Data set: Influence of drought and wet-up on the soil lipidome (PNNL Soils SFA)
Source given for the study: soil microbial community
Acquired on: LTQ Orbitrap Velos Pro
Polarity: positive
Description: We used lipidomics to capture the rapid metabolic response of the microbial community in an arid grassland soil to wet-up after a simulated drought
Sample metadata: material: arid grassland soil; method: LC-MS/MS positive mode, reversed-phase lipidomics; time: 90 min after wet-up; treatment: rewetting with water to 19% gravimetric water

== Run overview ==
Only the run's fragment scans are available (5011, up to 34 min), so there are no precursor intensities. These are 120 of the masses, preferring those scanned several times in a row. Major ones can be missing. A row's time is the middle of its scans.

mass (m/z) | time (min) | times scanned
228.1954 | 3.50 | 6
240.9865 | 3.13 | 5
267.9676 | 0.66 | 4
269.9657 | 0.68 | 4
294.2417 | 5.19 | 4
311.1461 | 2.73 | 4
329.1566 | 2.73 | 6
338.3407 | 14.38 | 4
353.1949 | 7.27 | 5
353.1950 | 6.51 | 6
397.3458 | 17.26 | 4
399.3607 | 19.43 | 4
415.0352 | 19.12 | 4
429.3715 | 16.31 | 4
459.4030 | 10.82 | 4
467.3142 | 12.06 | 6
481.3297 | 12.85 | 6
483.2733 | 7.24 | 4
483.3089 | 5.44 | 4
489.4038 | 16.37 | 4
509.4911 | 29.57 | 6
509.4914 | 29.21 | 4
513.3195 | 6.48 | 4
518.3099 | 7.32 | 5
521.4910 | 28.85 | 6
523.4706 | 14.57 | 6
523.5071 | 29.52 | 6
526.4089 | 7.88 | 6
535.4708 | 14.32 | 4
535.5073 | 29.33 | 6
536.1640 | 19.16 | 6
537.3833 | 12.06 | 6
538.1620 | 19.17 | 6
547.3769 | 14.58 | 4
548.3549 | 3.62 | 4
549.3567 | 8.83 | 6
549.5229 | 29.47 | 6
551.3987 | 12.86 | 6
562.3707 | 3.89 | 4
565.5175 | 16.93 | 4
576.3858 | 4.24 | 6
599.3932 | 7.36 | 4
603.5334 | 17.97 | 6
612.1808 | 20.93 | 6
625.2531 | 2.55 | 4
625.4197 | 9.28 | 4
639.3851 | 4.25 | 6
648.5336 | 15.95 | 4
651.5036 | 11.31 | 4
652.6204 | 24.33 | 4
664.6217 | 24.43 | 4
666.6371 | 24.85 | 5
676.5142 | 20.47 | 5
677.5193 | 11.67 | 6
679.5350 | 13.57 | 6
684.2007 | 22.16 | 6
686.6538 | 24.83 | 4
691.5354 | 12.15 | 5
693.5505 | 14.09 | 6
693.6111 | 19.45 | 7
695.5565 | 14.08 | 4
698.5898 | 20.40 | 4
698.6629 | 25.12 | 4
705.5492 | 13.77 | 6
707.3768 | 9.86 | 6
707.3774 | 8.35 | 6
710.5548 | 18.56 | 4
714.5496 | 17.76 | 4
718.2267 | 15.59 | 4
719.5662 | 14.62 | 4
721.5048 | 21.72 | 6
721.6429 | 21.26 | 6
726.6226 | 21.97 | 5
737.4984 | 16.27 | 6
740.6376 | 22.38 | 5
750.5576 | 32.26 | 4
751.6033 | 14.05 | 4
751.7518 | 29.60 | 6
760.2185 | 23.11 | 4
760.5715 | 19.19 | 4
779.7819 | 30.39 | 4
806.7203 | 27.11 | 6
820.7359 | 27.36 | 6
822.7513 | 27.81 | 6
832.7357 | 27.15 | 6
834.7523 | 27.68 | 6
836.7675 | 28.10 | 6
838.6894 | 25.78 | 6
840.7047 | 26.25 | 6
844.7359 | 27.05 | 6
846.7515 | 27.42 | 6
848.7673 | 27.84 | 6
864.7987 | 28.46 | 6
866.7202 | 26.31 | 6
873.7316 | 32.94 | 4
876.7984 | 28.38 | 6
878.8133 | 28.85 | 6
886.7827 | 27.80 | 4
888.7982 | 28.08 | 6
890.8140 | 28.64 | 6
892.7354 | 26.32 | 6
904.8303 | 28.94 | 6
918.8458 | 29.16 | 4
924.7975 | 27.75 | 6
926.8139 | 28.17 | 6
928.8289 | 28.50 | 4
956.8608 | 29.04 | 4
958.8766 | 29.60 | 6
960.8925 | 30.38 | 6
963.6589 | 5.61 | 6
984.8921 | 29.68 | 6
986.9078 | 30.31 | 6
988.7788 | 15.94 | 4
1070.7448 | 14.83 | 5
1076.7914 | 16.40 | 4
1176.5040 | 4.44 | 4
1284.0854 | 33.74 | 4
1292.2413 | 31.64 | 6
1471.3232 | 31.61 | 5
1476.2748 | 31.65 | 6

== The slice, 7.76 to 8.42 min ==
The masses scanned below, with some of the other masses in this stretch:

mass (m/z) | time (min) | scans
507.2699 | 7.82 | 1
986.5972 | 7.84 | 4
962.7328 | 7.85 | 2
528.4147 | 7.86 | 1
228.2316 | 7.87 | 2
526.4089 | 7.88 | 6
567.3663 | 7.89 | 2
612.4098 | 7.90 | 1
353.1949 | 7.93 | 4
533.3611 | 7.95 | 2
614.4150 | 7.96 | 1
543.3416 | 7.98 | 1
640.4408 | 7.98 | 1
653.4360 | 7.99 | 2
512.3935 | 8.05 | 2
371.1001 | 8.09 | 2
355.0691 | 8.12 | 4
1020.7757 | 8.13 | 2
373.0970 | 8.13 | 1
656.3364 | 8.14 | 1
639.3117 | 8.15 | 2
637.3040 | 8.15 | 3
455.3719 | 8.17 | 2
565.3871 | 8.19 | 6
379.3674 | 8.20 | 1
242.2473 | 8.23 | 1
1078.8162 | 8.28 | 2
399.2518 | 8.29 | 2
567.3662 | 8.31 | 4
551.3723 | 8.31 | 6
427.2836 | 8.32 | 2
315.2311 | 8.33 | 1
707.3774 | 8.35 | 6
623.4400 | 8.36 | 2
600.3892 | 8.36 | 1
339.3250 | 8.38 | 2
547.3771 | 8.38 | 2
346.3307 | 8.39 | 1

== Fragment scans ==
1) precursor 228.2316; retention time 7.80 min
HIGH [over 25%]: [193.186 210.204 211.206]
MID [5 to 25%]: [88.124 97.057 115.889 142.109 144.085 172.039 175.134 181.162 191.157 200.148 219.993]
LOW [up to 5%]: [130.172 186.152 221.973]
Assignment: Tentative composition C14H30NO+. Much of the strong signal is not assigned to this ion.

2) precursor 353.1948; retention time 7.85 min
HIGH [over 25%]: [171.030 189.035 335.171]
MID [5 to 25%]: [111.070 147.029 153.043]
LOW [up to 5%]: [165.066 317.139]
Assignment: Ion formula C19H29O6+; adduct and structure open. A better scan would help confirm this. Much of the strong signal is not assigned to this ion.

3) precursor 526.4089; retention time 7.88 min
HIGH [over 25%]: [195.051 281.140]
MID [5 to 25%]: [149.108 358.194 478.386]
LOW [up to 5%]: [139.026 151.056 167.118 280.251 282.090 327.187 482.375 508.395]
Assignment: Ion formula C30H56NO6+; adduct and structure open. A better scan would help confirm this.

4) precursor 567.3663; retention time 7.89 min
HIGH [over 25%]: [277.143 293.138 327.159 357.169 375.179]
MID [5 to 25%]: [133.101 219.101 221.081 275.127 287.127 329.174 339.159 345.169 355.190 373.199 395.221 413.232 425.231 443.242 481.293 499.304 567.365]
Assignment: Likely formula C35H50O6 ([M+H]+, ion C35H51O6+).
Peak assignments:
  567.365: C35H51O6+ precursor
  499.304: C30H43O6+
  481.293: C30H41O5+
  443.242: C26H35O6+
  425.231: C26H33O5+
  413.232: C25H33O5+
  395.221: C25H31O4+
  375.179: C21H27O6+
  373.199: C22H29O5+
  357.169: C21H25O5+
  355.190: C22H27O4+
  345.169: C20H25O5+
  339.159: C21H23O4+
  329.174: C20H25O4+
  327.159: C20H23O4+
  293.138: C16H21O5+
  287.127: C17H19O4+
  277.143: C16H21O4+
  275.127: C16H19O4+
  221.081: C12H13O4+
  219.101: C13H15O3+
  133.101: C10H13+

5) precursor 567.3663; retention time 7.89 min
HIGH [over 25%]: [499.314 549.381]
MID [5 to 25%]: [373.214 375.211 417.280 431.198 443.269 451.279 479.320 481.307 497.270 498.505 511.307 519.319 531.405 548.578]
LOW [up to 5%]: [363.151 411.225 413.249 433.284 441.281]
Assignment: Ion formula C35H51O6+; adduct and structure open. A better scan would help confirm this. Much of the strong signal is not assigned to this ion.

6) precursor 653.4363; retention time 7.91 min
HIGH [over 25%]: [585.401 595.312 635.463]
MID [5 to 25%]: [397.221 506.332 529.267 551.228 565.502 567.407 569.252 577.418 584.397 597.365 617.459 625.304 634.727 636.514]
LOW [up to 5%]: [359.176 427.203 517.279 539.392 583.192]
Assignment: Ion formula C35H61N2O9+; adduct and structure open. Another ion of the same compound would help confirm this. Much of the strong signal is not assigned to this ion.

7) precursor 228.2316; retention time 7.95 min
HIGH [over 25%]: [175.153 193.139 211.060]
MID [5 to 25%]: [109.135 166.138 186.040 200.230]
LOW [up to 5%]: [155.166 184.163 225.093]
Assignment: Tentative composition C14H30NO+. A better scan would help confirm this. Much of the strong signal is not assigned to this ion.

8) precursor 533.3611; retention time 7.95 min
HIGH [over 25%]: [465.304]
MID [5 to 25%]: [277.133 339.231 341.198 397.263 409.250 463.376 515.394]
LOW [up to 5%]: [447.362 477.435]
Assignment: Tentative composition C35H49O4+. Another ion of the same compound would help confirm this.

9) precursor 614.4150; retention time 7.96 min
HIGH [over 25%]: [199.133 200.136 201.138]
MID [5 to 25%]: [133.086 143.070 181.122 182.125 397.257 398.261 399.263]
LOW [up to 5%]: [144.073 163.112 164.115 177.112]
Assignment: Tentative composition C33H58NO9+. What was isolated is the M+2 isotope of that ion.

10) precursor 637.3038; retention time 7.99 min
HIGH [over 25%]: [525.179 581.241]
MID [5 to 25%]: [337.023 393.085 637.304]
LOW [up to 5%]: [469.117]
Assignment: Tentative formulas, best first: C29H49O15+ 0.80. If right, neutral C29H48O15, [M+H]+. If C29H49O15+: fragment formulas: 581.241 C25H41O15+, 525.179 C21H33O15+, 469.117 C17H25O15+, 393.085 C11H21O15+. Mass differences fit C4H8 to 581.241.

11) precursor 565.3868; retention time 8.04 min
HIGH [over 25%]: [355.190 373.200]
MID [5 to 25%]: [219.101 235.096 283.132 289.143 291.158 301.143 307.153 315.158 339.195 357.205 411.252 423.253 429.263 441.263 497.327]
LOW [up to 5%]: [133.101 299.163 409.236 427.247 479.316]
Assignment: Tentative composition C36H53O5+. Likely class: Prenol lipids.
Peak assignments:
  441.263: C27H37O5+
  429.263: C26H37O5+
  427.247: C26H35O5+
  423.253: C27H35O4+
  411.252: C26H35O4+
  409.236: C26H33O4+
  373.200: C22H29O5+
  357.205: C22H29O4+
  355.190: C22H27O4+
  339.195: C22H27O3+
  315.158: C19H23O4+
  307.153: C17H23O5+
  301.143: C18H21O4+
  291.158: C17H23O4+
  289.143: C17H21O4+
  283.132: C18H19O3+
  235.096: C13H15O4+
  219.101: C13H15O3+

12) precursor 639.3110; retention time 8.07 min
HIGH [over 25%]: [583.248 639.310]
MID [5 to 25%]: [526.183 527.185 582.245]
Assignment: Tentative formulas, best first: C31H47N2O12+ 0.11. Mass differences fit C4H8 to 583.248.

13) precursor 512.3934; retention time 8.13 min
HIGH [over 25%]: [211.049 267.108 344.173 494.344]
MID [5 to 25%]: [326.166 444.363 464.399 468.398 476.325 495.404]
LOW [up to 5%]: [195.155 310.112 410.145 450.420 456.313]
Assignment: Tentative composition C29H54NO6+. A better scan would help confirm this.

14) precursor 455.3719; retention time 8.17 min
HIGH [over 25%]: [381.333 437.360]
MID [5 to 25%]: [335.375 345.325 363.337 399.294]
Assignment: Tentative composition C27H51O5+. A better scan would help confirm this.

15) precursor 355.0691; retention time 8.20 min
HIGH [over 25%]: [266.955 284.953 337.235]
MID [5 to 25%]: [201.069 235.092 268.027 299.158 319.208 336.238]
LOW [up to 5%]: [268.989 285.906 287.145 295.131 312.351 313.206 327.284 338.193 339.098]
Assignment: Reads as siloxane background ion. A better scan would help confirm this.

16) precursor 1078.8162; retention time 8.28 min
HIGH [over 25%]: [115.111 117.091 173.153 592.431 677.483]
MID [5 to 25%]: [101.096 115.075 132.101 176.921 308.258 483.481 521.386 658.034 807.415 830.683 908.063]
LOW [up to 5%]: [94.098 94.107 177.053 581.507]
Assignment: By mass alone: 173.153 C10H21O2+, 117.091 C6H13O2+, 115.111 C7H15O+, 115.075 C6H11O2+, 101.096 C6H13O+.

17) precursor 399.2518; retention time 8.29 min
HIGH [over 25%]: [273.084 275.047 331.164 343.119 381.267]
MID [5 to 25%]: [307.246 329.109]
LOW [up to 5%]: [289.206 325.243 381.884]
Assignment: Ion formula C25H35O4+; adduct and structure open. A better scan would help confirm this. Much of the strong signal is not assigned to this ion.

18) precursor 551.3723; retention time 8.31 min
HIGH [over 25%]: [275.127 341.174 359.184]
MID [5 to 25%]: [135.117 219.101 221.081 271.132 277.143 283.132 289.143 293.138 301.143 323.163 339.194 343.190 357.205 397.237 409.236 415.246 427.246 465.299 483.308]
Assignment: Likely formula C35H50O5 ([M+H]+, ion C35H51O5+).
Peak assignments:
  483.308: C30H43O5+
  465.299: C30H41O4+
  427.246: C26H35O5+
  415.246: C25H35O5+
  409.236: C26H33O4+
  397.237: C25H33O4+
  359.184: C21H27O5+
  357.205: C22H29O4+
  343.190: C21H27O4+
  341.174: C21H25O4+
  339.194: C22H27O3+
  323.163: C21H23O3+
  301.143: C18H21O4+
  293.138: C16H21O5+
  289.143: C17H21O4+
  283.132: C18H19O3+
  277.143: C16H21O4+
  275.127: C16H19O4+
  271.132: C17H19O3+
  221.081: C12H13O4+
  219.101: C13H15O3+
  135.117: C10H15+

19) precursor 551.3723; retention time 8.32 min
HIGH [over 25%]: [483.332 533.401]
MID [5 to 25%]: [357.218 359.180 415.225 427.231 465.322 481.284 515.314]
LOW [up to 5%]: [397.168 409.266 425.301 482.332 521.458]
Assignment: Tentative composition C35H51O5+. A better scan would help confirm this. Much of the strong signal is not assigned to this ion.

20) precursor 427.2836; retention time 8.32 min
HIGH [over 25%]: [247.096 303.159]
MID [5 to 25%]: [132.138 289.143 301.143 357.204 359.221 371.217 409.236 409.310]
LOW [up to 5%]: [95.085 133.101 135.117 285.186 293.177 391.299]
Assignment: Tentative composition C27H39O4+.
Peak assignments:
  359.221: C22H31O4+
  357.204: C22H29O4+
  303.159: C18H23O4+
  301.143: C18H21O4+
  289.143: C17H21O4+
  247.096: C14H15O4+

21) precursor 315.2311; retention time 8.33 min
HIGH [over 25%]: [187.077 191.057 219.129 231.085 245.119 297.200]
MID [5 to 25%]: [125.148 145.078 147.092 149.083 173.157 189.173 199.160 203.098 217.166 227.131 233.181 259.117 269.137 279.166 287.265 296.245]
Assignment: Tentative composition C21H31O2+. A better scan would help confirm this. Much of the strong signal is not assigned to this ion.

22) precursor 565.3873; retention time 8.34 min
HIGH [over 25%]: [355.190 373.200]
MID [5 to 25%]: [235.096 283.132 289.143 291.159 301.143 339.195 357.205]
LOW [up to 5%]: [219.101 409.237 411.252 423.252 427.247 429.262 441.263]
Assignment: Tentative composition C36H53O5+. Likely class: Prenol lipids.
Peak assignments:
  423.252: C27H35O4+
  411.252: C26H35O4+
  373.200: C22H29O5+
  357.205: C22H29O4+
  355.190: C22H27O4+
  339.195: C22H27O3+
  301.143: C18H21O4+
  291.159: C17H23O4+
  289.143: C17H21O4+
  283.132: C18H19O3+
  235.096: C13H15O4+
  219.101: C13H15O3+

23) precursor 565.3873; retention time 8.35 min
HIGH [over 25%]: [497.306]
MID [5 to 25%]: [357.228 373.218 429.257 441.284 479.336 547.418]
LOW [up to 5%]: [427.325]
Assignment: Tentative composition C36H53O5+. A better scan would help confirm this. Much of the strong signal is not assigned to this ion.

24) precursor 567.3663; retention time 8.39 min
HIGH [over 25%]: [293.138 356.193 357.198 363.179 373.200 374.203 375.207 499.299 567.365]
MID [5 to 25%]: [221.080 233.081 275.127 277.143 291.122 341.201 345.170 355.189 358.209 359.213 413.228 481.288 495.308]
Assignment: Likely formula C35H50O6 ([M+H]+, ion C35H51O6+). Much of the strong signal is not assigned to this ion.

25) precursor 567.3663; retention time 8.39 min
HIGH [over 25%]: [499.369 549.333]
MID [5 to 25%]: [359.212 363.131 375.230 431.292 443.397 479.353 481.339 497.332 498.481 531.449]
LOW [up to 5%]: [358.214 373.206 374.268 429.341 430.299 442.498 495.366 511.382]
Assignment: Tentative composition C35H51O6+. A better scan would help confirm this. Much of the strong signal is not assigned to this ion.

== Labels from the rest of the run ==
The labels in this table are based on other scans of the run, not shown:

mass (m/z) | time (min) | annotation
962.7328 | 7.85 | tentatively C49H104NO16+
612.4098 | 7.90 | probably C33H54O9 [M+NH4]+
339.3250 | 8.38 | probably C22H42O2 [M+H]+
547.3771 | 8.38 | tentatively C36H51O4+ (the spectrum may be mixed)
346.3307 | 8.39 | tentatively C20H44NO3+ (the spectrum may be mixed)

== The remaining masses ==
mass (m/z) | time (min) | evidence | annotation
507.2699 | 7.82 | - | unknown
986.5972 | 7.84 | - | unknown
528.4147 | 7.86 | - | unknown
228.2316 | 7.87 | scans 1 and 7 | tentatively C14H30NO+ (the spectrum may be mixed)
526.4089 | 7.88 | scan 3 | probably C30H56NO6+
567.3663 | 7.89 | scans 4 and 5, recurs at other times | probably C35H50O6 [M+H]+ (perhaps background, or a peak's tail)
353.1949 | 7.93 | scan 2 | probably C19H29O6+ (the spectrum may be mixed)
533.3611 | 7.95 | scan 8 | tentatively C35H49O4+
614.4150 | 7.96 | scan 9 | perhaps an isotope peak of C33H58NO9+
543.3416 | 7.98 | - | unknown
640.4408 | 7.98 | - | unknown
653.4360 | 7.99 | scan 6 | probably C35H61N2O9+ (the spectrum may be mixed)
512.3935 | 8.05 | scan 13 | tentatively C29H54NO6+
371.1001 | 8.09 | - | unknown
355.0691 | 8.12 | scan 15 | probably a siloxane background ion
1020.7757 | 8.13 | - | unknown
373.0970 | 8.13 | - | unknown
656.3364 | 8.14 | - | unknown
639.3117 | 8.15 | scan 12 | unknown
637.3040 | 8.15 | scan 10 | unknown
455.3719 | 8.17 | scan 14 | tentatively C27H51O5+
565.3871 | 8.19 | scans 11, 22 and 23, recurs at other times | tentatively C36H53O5+ (perhaps background, or a peak's tail)
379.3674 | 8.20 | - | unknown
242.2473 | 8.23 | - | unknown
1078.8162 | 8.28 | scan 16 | unknown
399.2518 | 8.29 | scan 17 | probably C25H35O4+ (the spectrum may be mixed)
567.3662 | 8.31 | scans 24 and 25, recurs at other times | probably C35H50O6 [M+H]+ (the spectrum may be mixed) (perhaps background, or a peak's tail)
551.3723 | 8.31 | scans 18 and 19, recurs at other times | probably C35H50O5 [M+H]+ (perhaps background, or a peak's tail)
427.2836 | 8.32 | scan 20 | tentatively C27H39O4+
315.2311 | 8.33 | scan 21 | tentatively C21H31O2+ (the spectrum may be mixed)
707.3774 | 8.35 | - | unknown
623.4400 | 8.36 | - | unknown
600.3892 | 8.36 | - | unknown